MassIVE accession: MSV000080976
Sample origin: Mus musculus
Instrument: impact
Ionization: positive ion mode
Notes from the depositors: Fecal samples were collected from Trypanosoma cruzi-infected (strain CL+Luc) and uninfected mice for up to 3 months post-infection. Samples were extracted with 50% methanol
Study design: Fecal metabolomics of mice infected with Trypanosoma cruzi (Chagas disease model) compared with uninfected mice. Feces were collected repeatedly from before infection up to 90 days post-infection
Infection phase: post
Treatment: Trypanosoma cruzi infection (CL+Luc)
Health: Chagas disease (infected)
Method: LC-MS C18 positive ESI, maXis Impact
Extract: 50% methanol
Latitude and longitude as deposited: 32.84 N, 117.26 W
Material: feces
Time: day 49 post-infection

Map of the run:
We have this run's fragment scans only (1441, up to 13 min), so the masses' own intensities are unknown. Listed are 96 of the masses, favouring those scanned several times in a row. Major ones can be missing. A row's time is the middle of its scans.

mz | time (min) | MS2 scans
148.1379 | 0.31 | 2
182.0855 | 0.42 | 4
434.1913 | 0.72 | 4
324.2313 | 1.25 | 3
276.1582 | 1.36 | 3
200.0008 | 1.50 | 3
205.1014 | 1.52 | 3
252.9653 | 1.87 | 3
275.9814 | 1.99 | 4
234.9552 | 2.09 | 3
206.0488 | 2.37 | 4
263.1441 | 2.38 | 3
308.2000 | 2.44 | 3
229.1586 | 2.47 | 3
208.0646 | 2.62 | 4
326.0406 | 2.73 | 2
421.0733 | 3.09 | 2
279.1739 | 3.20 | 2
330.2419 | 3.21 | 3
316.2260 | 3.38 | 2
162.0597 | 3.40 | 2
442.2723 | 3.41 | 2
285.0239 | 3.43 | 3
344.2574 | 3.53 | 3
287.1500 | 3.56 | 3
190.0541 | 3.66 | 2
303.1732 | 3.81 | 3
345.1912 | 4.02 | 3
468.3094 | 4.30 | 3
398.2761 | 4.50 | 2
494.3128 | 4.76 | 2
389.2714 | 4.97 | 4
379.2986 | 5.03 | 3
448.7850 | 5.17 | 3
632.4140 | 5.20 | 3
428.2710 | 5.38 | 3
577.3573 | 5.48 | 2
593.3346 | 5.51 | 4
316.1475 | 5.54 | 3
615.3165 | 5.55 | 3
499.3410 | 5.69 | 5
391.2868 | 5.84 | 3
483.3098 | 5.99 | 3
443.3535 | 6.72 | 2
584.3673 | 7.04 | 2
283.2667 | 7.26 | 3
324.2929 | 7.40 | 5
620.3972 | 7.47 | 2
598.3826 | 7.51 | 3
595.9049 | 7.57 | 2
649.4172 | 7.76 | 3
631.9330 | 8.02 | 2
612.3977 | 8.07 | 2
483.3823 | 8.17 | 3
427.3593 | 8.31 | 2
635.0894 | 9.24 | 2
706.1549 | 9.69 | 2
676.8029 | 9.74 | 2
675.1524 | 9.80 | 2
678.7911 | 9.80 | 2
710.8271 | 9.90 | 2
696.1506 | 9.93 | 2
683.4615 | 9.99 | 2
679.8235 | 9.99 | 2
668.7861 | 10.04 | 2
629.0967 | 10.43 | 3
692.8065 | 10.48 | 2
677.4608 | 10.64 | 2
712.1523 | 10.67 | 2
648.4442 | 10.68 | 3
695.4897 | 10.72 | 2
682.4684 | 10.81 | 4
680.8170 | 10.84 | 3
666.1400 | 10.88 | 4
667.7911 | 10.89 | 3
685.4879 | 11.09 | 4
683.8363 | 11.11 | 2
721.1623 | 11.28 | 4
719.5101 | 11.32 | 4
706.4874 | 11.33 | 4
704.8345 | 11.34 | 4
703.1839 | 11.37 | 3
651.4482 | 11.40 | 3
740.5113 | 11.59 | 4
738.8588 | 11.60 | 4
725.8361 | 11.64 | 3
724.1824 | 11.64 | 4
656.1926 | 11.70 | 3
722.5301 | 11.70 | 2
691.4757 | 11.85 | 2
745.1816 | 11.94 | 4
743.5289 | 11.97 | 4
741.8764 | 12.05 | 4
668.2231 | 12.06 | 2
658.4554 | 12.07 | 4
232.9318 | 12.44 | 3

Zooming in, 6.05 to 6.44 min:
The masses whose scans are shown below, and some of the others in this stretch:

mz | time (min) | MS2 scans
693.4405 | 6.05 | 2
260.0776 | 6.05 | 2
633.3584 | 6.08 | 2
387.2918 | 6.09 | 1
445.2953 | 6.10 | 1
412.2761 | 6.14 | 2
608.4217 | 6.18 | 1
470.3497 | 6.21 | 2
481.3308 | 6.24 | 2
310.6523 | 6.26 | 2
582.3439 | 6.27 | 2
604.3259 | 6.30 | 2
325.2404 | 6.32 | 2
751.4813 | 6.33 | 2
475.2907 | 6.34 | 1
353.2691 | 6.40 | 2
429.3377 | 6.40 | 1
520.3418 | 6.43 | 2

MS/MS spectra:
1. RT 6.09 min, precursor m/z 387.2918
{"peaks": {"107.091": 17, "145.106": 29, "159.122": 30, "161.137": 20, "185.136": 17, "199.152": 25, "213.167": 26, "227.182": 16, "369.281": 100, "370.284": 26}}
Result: Composition C25H39O3+; not identified further. This scan alone may not settle the call. Some main peaks are unassigned, so the spectrum may be mixed.

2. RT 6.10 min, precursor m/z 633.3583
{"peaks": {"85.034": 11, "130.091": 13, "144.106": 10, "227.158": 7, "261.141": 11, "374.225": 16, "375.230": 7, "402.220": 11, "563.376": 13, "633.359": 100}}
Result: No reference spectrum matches. Formula: undetermined.

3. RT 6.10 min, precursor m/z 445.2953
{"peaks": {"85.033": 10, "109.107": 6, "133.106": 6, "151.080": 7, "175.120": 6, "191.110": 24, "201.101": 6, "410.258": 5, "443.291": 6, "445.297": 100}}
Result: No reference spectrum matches. Formula: undetermined. Mass differences fit H2O + NH3 to 410.258.

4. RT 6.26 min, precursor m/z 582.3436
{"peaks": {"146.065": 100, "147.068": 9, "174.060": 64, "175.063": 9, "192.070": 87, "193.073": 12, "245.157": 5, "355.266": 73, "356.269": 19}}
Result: Composition C34H48NO7+; not identified further. This scan alone may not settle the call.

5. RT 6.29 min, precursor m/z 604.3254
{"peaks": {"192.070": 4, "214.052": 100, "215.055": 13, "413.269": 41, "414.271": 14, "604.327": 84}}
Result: Best ion formula, uncertain: C34H47NNaO7+. Estimated probability 0.64.
Peak formulas, by exact mass: m/z 214.052 C12H8NO3+; m/z 604.327 C34H47NNaO7+ (precursor)
Possible structures for C34H47NO7 [M+Na]+ (probability): CC(CCC(=O)O)C1CCC2C3C(O)CC4CC(OC(=O)CC5C(=O)Nc6ccccc65)CCC4(C)C3CC(O)C12C (in silico) 0.23; something else 0.77

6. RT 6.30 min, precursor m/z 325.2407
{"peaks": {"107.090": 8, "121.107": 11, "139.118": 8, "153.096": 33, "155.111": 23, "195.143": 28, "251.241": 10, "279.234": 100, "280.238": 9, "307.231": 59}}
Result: Best ion formula, uncertain: C19H33O4+. Estimated probability 0.74.
Peak formulas, by exact mass: m/z 251.241 C17H31O+ (C2H2O3 lost); m/z 279.234 C18H31O2+ (CH2O2 lost); m/z 307.231 C19H31O3+ (H2O lost)

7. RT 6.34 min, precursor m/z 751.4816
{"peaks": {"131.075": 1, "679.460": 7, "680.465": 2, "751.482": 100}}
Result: Best ion formula, uncertain: C36H72NaO14+. Another ion of the same compound would help confirm this. Estimated probability 0.80.
Peak formulas, by exact mass: m/z 679.460 C33H68NaO12+ (C3H4O2 lost); m/z 751.482 C36H72NaO14+ (precursor)

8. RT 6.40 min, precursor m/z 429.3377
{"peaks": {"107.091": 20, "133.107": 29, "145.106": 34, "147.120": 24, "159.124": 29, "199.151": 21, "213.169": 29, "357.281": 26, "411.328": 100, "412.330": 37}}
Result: Composition C28H45O3+; not identified further. This scan alone may not settle the call. Some main peaks are unassigned, so the spectrum may be mixed.

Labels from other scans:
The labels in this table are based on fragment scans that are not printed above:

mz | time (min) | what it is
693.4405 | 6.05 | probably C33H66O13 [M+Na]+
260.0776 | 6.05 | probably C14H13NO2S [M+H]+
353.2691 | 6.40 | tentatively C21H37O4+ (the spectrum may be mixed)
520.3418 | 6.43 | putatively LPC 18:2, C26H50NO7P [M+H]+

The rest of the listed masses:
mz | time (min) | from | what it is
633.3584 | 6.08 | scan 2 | unassigned
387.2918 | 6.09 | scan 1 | probably C25H39O3+ (the spectrum may be mixed)
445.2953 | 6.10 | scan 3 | unassigned
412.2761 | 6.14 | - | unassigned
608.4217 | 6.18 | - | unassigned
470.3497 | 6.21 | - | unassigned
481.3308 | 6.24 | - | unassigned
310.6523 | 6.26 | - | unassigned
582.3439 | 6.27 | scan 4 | probably C34H48NO7+
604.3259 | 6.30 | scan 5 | tentatively C34H47NNaO7+
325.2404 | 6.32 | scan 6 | tentatively C19H33O4+
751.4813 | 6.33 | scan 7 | tentatively C36H72NaO14+
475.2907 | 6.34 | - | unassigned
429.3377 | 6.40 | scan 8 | probably C28H45O3+ (the spectrum may be mixed)